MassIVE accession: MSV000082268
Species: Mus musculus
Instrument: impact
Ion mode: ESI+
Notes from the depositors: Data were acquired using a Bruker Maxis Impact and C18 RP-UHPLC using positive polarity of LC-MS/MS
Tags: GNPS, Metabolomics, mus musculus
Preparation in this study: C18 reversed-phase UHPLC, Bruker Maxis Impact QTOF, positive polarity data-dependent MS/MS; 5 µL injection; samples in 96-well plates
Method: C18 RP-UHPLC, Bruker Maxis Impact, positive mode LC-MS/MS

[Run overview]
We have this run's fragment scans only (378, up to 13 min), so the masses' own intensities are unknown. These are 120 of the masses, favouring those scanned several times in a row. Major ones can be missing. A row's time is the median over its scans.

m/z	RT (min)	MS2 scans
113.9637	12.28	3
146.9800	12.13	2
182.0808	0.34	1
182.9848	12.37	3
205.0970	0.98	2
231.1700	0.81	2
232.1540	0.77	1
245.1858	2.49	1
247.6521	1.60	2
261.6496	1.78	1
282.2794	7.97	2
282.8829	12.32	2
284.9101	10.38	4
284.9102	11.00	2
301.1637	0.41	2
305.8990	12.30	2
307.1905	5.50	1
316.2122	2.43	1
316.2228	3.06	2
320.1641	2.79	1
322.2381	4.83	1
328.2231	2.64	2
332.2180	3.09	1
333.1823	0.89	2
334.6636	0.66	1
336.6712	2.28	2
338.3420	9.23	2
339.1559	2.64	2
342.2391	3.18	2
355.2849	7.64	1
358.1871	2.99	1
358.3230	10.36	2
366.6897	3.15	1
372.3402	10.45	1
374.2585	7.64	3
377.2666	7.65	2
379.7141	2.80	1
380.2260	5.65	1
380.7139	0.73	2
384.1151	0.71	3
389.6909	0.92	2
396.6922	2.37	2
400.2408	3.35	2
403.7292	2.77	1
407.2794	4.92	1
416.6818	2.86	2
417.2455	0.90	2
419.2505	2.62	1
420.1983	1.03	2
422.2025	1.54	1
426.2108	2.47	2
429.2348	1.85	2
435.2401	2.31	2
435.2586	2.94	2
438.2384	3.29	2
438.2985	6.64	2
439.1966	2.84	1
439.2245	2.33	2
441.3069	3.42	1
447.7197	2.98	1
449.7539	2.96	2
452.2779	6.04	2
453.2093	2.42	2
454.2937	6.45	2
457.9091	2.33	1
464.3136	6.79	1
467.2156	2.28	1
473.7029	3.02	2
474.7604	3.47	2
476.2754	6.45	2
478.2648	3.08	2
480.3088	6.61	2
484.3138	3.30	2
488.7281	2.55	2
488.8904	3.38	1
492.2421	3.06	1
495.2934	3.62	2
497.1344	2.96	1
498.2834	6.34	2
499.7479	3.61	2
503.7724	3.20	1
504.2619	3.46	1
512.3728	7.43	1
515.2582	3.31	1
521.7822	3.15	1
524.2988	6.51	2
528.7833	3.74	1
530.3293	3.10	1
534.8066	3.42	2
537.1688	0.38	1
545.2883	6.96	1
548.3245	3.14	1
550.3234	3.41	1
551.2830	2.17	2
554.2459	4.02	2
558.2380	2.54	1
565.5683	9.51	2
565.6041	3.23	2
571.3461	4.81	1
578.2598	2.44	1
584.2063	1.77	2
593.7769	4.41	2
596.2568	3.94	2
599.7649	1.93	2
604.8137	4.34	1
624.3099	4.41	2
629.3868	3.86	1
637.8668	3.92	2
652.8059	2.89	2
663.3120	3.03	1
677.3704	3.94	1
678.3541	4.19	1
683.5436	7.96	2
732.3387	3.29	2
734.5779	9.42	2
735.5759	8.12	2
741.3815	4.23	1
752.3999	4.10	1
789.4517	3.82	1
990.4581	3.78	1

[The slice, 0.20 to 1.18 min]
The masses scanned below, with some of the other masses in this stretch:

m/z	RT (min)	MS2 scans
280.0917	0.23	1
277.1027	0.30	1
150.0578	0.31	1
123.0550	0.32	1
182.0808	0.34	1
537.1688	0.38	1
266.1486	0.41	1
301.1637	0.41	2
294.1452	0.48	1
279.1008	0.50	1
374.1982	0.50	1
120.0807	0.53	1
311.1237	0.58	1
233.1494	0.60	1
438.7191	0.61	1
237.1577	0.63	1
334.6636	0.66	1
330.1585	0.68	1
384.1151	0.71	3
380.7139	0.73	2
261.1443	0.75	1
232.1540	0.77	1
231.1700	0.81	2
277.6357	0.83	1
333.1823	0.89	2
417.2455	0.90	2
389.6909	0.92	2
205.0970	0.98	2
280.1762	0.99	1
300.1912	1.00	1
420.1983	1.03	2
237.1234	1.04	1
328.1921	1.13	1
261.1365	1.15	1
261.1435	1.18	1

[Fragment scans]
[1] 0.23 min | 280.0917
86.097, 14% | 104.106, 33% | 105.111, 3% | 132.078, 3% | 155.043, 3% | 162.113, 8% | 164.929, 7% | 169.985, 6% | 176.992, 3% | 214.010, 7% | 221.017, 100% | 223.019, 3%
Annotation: Composition C8H20NNaO6P+; not identified further. A better scan would help confirm this.

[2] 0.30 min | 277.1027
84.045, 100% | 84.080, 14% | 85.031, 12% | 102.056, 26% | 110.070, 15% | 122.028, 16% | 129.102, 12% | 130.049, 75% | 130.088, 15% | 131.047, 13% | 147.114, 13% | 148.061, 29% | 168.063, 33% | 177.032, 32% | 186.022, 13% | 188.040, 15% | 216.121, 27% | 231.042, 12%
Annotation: Tentatively .gamma.-Glutamyl-L-glutamic Acid, NC(CCC(=O)NC(CCC(=O)O)C(=O)O)C(=O)O or a related isomer (C10H16N2O7, [M+H]+). Class: Carboxylic acids and derivatives. A better scan would help confirm this.
Chance of each structure for C10H16N2O7 [M+H]+: 20% .gamma.-Glutamyl-L-glutamic Acid, NC(CCC(=O)NC(CCC(=O)O)C(=O)O)C(=O)O; 9% 2-[(4-amino-1-carboxy-4-oxobutyl)amino]pentanedioic acid, NC(=O)CCC(NC(CCC(=O)O)C(=O)O)C(=O)O; 71% none of these
Peak formulas, by exact mass: 148.061 C5H10NO4+ loss of C5H7NO3; 130.049 C5H8NO3+ loss of C5H9NO4; 102.056 C4H8NO2+ loss of C6H9NO5; 84.080 C5H10N+ loss of C5H7NO7; 84.045 C4H6NO+ loss of C6H11NO6

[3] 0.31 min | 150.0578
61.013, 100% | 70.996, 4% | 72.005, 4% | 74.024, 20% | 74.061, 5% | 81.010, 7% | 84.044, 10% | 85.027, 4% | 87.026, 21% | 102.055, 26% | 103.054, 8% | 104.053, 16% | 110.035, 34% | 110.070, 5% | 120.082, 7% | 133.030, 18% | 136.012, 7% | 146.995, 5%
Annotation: Composition C5H12NO2S+; not identified further. Some main peaks are unassigned, so the spectrum may be mixed.

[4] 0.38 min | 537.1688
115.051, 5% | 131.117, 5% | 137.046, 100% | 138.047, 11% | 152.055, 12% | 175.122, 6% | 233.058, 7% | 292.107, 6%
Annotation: Tentative composition C20H25N8O10+.
Peak formulas, by exact mass: 292.107 C17H14N3O2+; 175.122 C11H15N2+; 152.055 C4H10NO5+; 137.046 C5H5N4O+; 131.117 C6H15N2O+; 115.051 C4H7N2O2+

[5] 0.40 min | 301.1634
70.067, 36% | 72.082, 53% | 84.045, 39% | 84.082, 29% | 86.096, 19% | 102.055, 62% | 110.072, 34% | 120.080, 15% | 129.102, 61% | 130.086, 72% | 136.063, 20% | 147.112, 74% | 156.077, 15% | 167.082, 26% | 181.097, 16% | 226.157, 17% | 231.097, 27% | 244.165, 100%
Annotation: Fragments with one fitting formula: 156.077 C6H10N3O2+, 130.086 C6H12NO2+, 102.055 C4H8NO2+, 86.096 C5H12N+. Commonly read as 86.096 (leucine or isoleucine immonium), though other structures fit.

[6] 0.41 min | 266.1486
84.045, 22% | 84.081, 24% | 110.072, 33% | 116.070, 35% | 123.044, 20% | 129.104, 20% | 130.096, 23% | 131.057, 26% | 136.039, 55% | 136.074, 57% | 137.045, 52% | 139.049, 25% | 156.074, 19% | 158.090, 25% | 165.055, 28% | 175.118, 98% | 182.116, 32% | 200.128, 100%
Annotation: Fragments with one fitting formula: 116.070 C5H10NO2+, 84.081 C5H10N+. Commonly read as 84.081 (lysine or pipecolate immonium), though other structures fit.

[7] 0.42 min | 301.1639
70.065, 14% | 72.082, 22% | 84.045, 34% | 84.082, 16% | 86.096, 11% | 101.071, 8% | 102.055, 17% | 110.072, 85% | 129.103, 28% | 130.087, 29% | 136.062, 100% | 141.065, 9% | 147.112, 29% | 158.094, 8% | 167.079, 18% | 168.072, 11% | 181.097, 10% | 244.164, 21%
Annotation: Fragments with one fitting formula: 130.087 C6H12NO2+, 110.072 C5H8N3+, 102.055 C4H8NO2+, 101.071 C4H9N2O+, 86.096 C5H12N+, 70.065 C4H8N+. Commonly read as 110.072 (histidine immonium), though other structures fit.

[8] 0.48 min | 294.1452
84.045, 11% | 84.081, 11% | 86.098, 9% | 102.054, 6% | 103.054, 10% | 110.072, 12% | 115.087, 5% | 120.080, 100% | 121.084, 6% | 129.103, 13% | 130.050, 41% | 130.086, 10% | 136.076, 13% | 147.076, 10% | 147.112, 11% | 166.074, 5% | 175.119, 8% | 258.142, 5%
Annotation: [M+H]+ of C14H19N3O4; probably Phe-Gln, NC(=O)CCC(NC(=O)C(N)Cc1ccccc1)C(=O)O or a near isomer. Class: Carboxylic acids and derivatives.
Peak formulas, by exact mass: 147.112 C6H15N2O2+ loss of C8H5NO2; 147.076 C5H11N2O3+ loss of C9H9NO; 136.076 C8H10NO+ loss of C6H10N2O3; 130.086 C6H12NO2+ loss of C8H8N2O2; 130.050 C5H8NO3+ loss of C9H12N2O; 115.087 C5H11N2O+ loss of C9H9NO3; 110.072 C5H8N3+ loss of C9H12O4; 103.054 C8H7+ loss of C6H13N3O4; 102.054 C4H8NO2+ loss of C10H12N2O2; 84.081 C5H10N+; 84.045 C4H6NO+

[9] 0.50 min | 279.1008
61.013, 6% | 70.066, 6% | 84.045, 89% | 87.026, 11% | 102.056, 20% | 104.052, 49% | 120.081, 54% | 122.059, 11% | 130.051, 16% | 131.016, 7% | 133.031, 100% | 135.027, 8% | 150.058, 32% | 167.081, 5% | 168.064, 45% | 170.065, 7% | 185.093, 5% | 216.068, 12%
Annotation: [M+H]+ of C10H18N2O5S, probably gamma-Glutamylmethionine, CSCCC(NC(=O)CCC(N)C(=O)O)C(=O)O. Class: Carboxylic acids and derivatives.
Chance of each structure for C10H18N2O5S [M+H]+: 78% gamma-Glutamylmethionine, CSCCC(NC(=O)CCC(N)C(=O)O)C(=O)O; 22% none of these
Peak formulas, by exact mass: 216.068 C9H14NO3S+ loss of CH5NO2; 167.081 C8H11N2O2+; 150.058 C5H12NO2S+ (piece *NC(CCSC)C(=O)O); 133.031 C5H9O2S+ (piece *C(CCSC)C(=O)O); 131.016 C5H7O2S+ loss of C5H12N2O3; 122.059 C7H8NO+; 104.052 C4H10NS+ loss of C6H9NO5; 87.026 C4H7S+ loss of C6H12N2O5; 84.045 C4H6NO+ loss of C6H13NO4S; 70.066 C4H8N+

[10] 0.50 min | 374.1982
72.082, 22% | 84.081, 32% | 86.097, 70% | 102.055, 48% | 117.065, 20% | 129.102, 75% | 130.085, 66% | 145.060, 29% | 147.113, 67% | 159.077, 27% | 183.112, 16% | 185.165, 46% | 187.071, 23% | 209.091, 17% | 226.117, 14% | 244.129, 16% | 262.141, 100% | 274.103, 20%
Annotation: Fragments with one fitting formula: 147.113 C6H15N2O2+, 145.060 C5H9N2O3+, 102.055 C4H8NO2+, 86.097 C5H12N+, 84.081 C5H10N+. Commonly read as 86.097 (leucine or isoleucine immonium), 84.081 (lysine or pipecolate immonium), though other structures fit.

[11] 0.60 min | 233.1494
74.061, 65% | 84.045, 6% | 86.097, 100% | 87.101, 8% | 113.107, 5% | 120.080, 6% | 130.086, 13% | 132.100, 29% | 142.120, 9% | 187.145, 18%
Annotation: C10H21N2O4+; most likely C10H20N2O4 as [M+H]+. No structure assigned. A better scan would help confirm this.
Chance of each structure for C10H20N2O4 [M+H]+: 17% Thr-Ile, CCC(C)C(NC(=O)C(N)C(C)O)C(=O)O; 5% Threonylleucine, CC(C)CC(NC(=O)C(N)C(C)O)C(=O)O; 78% none of these
Peak formulas, by exact mass: 130.086 C6H12NO2+ loss of C4H9NO2; 113.107 C6H13N2+ loss of C4H8O4; 86.097 C5H12N+ loss of C5H9NO4; 84.045 C4H6NO+ loss of C6H15NO3

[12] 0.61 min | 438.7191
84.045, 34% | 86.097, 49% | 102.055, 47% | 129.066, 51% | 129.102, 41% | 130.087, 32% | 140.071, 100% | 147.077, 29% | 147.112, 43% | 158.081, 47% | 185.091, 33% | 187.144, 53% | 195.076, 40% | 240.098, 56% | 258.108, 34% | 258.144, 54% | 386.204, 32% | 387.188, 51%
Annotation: Fragments with one fitting formula: 158.081 C7H12NO3+, 147.112 C6H15N2O2+, 147.077 C5H11N2O3+, 140.071 C7H10NO2+, 129.066 C5H9N2O2+, 102.055 C4H8NO2+, 84.045 C4H6NO+. Commonly read as 84.045 (glutamate or glutamine fragment), though other structures fit.

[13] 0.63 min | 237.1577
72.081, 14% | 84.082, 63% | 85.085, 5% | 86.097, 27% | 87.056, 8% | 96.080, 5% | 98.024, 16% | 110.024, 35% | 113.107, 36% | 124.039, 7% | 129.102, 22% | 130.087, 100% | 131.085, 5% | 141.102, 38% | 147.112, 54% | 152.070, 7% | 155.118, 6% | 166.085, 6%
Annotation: Fragments with one fitting formula: 155.118 C8H15N2O+, 130.087 C6H12NO2+, 124.039 C6H6NO2+, 113.107 C6H13N2+, 86.097 C5H12N+, 72.081 C4H10N+. Commonly read as 86.097 (leucine or isoleucine immonium), though other structures fit.

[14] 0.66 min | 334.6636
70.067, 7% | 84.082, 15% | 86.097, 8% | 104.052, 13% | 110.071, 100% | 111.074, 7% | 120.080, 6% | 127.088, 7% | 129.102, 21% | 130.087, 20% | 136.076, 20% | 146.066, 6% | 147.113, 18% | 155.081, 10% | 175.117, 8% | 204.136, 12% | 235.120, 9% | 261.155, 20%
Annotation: Fragments with one fitting formula: 110.071 C5H8N3+, 86.097 C5H12N+. Commonly read as 110.071 (histidine immonium), though other structures fit.

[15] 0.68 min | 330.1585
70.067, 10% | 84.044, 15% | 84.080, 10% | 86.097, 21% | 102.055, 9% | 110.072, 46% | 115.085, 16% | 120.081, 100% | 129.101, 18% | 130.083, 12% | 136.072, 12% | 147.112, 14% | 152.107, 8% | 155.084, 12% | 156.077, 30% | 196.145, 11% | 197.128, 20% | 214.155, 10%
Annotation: Fragments with one fitting formula: 156.077 C6H10N3O2+, 152.107 C9H14NO+, 147.112 C6H15N2O2+, 102.055 C4H8NO2+, 84.044 C4H6NO+. Commonly read as 84.044 (glutamate or glutamine fragment), though other structures fit.

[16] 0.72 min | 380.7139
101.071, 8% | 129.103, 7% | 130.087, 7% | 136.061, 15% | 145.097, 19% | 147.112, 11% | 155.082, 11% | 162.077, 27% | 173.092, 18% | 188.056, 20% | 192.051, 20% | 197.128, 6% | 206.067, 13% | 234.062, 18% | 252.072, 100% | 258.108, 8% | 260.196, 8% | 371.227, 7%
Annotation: Fragments with one fitting formula: 173.092 C7H13N2O3+, 155.082 C7H11N2O2+, 145.097 C6H13N2O2+, 136.061 C5H6N5+, 130.087 C6H12NO2+, 101.071 C4H9N2O+. Commonly read as 136.061 (protonated adenine), though other structures fit.

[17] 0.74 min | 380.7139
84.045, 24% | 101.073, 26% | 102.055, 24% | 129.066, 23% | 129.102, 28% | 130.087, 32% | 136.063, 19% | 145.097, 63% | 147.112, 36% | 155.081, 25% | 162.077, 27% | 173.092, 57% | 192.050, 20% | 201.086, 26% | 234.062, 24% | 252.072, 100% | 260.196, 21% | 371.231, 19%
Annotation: Fragments with one fitting formula: 173.092 C7H13N2O3+, 162.077 C7H8N5+, 155.081 C7H11N2O2+, 147.112 C6H15N2O2+, 145.097 C6H13N2O2+, 129.066 C5H9N2O2+, 102.055 C4H8NO2+, 84.045 C4H6NO+. Commonly read as 84.045 (glutamate or glutamine fragment), though other structures fit.

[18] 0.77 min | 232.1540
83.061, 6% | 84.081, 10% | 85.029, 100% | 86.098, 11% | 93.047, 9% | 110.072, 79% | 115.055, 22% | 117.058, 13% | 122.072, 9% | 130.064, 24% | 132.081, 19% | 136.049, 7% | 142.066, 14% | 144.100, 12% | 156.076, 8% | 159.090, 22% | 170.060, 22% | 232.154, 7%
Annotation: Tentative composition C11H22NO4+.
Peak formulas, by exact mass: 232.154 C11H22NO4+ precursor; 132.081 C9H10N+; 117.058 C8H7N+•; 115.055 C9H7+; 85.029 C4H5O2+ loss of C7H17NO2; 84.081 C5H10N+ loss of C6H12O4

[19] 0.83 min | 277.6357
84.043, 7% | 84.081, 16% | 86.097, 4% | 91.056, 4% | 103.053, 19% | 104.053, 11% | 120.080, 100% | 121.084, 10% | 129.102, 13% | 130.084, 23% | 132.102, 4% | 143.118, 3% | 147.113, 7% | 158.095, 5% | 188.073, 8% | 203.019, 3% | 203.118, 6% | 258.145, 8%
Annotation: Unknown.

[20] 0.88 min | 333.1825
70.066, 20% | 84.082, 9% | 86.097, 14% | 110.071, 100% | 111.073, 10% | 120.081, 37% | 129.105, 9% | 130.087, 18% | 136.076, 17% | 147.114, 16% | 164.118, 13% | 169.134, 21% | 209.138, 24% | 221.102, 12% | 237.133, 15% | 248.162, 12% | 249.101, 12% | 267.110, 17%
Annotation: Fragments with one fitting formula: 169.134 C9H17N2O+, 164.118 C9H14N3+, 136.076 C8H10NO+, 130.087 C6H12NO2+, 110.071 C5H8N3+, 86.097 C5H12N+. Commonly read as 136.076 (tyrosine immonium), 110.071 (histidine immonium), though other structures fit.

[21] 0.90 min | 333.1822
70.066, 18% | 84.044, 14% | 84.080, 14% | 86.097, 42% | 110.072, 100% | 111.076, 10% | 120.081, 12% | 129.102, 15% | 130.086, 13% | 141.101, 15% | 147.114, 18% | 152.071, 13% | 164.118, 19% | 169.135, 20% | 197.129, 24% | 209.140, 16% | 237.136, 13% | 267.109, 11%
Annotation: Fragments with one fitting formula: 164.118 C9H14N3+, 152.071 C8H10NO2+, 130.086 C6H12NO2+, 86.097 C5H12N+, 84.044 C4H6NO+. Commonly read as 86.097 (leucine or isoleucine immonium), though other structures fit.

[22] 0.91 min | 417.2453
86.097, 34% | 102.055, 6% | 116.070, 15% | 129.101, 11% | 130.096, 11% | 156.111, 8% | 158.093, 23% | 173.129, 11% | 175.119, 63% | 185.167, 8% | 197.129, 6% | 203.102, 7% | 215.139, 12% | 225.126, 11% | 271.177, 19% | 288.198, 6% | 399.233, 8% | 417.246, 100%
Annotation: C17H33N6O6+; most likely C17H32N6O6 as [M+H]+. No structure assigned. Class: Polypeptides.
Peak formulas, by exact mass: 417.246 C17H33N6O6+ precursor; 271.177 C12H23N4O3+ loss of C5H10N2O3; 225.126 C14H15N3+•; 215.139 C10H19N2O3+; 203.102 C8H15N2O4+; 197.129 C10H17N2O2+; 175.119 C6H15N4O2+; 158.093 C6H12N3O2+; 116.070 C5H10NO2+; 102.055 C4H8NO2+; 86.097 C5H12N+

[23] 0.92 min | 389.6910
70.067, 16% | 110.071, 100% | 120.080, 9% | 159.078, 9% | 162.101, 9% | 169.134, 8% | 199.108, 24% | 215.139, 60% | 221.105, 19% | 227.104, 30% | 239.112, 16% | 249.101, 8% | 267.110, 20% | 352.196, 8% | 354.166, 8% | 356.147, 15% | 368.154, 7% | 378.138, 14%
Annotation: Fragments with one fitting formula: 169.134 C9H17N2O+, 110.071 C5H8N3+. Commonly read as 110.071 (histidine immonium), though other structures fit.

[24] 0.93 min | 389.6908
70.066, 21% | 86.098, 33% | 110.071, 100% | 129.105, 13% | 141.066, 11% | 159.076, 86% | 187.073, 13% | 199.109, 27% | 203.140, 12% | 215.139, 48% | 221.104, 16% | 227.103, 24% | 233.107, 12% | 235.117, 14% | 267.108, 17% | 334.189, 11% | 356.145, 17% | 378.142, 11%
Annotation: Fragments with one fitting formula: 159.076 C6H11N2O3+, 141.066 C6H9N2O2+, 110.071 C5H8N3+. Commonly read as 110.071 (histidine immonium), though other structures fit.

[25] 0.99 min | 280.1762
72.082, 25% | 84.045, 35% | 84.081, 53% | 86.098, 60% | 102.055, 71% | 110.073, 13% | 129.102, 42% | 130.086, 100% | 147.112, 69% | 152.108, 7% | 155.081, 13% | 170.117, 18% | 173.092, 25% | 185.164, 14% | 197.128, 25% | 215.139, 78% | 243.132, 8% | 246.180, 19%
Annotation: Fragments with one fitting formula: 155.081 C7H11N2O2+, 130.086 C6H12NO2+, 102.055 C4H8NO2+, 84.081 C5H10N+. Commonly read as 84.081 (lysine or pipecolate immonium), though other structures fit.

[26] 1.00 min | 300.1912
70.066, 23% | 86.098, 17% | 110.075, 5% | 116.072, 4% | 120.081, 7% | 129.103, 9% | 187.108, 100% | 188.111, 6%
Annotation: C14H26N3O4+; most likely C14H25N3O4 as [M+H]+. No structure assigned. A better scan would help confirm this.
Peak formulas, by exact mass: 187.108 C8H15N2O3+ loss of C6H11NO

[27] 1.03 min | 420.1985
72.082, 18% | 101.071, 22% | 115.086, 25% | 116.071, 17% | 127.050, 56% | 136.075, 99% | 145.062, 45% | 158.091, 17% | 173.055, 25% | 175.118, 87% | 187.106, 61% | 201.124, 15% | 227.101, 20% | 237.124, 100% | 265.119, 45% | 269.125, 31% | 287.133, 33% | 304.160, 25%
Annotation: Fragments with one fitting formula: 173.055 C6H9N2O4+, 127.050 C5H7N2O2+, 116.071 C5H10NO2+, 101.071 C4H9N2O+.

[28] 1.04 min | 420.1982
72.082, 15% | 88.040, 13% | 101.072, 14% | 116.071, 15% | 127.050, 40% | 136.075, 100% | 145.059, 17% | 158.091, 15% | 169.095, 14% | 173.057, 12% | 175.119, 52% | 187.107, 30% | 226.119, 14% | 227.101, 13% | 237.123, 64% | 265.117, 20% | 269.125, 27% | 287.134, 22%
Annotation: Fragments with one fitting formula: 136.075 C8H10NO+, 127.050 C5H7N2O2+, 116.071 C5H10NO2+. Commonly read as 136.075 (tyrosine immonium), though other structures fit.

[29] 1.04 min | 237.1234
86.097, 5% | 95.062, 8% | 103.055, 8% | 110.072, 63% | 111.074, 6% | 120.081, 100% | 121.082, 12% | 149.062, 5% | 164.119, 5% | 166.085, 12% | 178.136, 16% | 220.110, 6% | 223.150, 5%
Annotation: C12H17N2O3+; most likely C12H16N2O3 as [M+H]+. No structure assigned. A better scan would help confirm this.
Peak formulas, by exact mass: 103.055 C8H7+ loss of C4H10N2O3; 86.097 C5H12N+ loss of C7H5NO3

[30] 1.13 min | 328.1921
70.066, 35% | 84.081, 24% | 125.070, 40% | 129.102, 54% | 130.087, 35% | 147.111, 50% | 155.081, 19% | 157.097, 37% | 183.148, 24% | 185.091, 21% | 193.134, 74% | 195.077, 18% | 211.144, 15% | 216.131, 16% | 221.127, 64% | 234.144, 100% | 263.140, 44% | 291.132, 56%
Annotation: Fragments with one fitting formula: 84.081 C5H10N+. Commonly read as 84.081 (lysine or pipecolate immonium), though other structures fit.

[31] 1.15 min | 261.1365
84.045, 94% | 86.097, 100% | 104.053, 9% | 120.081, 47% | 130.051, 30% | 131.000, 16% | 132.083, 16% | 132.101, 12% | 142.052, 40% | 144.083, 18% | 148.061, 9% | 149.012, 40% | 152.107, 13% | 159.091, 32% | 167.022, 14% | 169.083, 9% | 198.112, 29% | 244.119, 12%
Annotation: Fragments with one fitting formula: 159.091 C10H11N2+, 152.107 C9H14NO+, 86.097 C5H12N+. Commonly read as 159.091 (tryptophan immonium), 86.097 (leucine or isoleucine immonium), though other structures fit.

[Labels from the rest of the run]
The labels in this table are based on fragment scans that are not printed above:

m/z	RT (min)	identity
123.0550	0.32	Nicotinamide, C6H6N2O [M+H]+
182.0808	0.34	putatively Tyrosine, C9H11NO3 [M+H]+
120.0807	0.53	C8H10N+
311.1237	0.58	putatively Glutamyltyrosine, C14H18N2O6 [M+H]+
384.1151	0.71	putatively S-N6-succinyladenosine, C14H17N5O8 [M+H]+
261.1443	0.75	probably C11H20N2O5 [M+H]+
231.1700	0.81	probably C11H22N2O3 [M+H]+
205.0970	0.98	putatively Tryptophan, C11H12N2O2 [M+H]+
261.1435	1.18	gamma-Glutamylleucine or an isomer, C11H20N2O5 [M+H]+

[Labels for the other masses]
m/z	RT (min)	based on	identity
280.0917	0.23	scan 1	probably C8H20NNaO6P+
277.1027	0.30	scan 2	tentatively .gamma.-Glutamyl-L-glutamic Acid or an isomer, C10H16N2O7 [M+H]+
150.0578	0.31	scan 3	probably C5H12NO2S+ (the spectrum may be mixed)
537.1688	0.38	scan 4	tentatively C20H25N8O10+
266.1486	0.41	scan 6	no label
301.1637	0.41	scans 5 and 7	no label
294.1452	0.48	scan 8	likely Phe-Gln or an isomer, C14H19N3O4 [M+H]+
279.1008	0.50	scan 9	likely gamma-Glutamylmethionine, C10H18N2O5S [M+H]+
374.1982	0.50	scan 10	no label
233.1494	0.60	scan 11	probably C10H20N2O4 [M+H]+
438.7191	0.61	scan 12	no label
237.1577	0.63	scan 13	no label
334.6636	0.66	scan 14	no label
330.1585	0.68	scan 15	no label
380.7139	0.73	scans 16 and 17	no label
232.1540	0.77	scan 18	tentatively C11H22NO4+
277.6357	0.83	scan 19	no label
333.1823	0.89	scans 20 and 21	no label
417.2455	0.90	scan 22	probably C17H32N6O6 [M+H]+
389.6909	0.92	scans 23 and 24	no label
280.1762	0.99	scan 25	no label
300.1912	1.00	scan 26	probably C14H25N3O4 [M+H]+
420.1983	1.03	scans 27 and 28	no label
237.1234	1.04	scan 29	probably C12H16N2O3 [M+H]+
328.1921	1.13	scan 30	no label
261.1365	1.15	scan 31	no label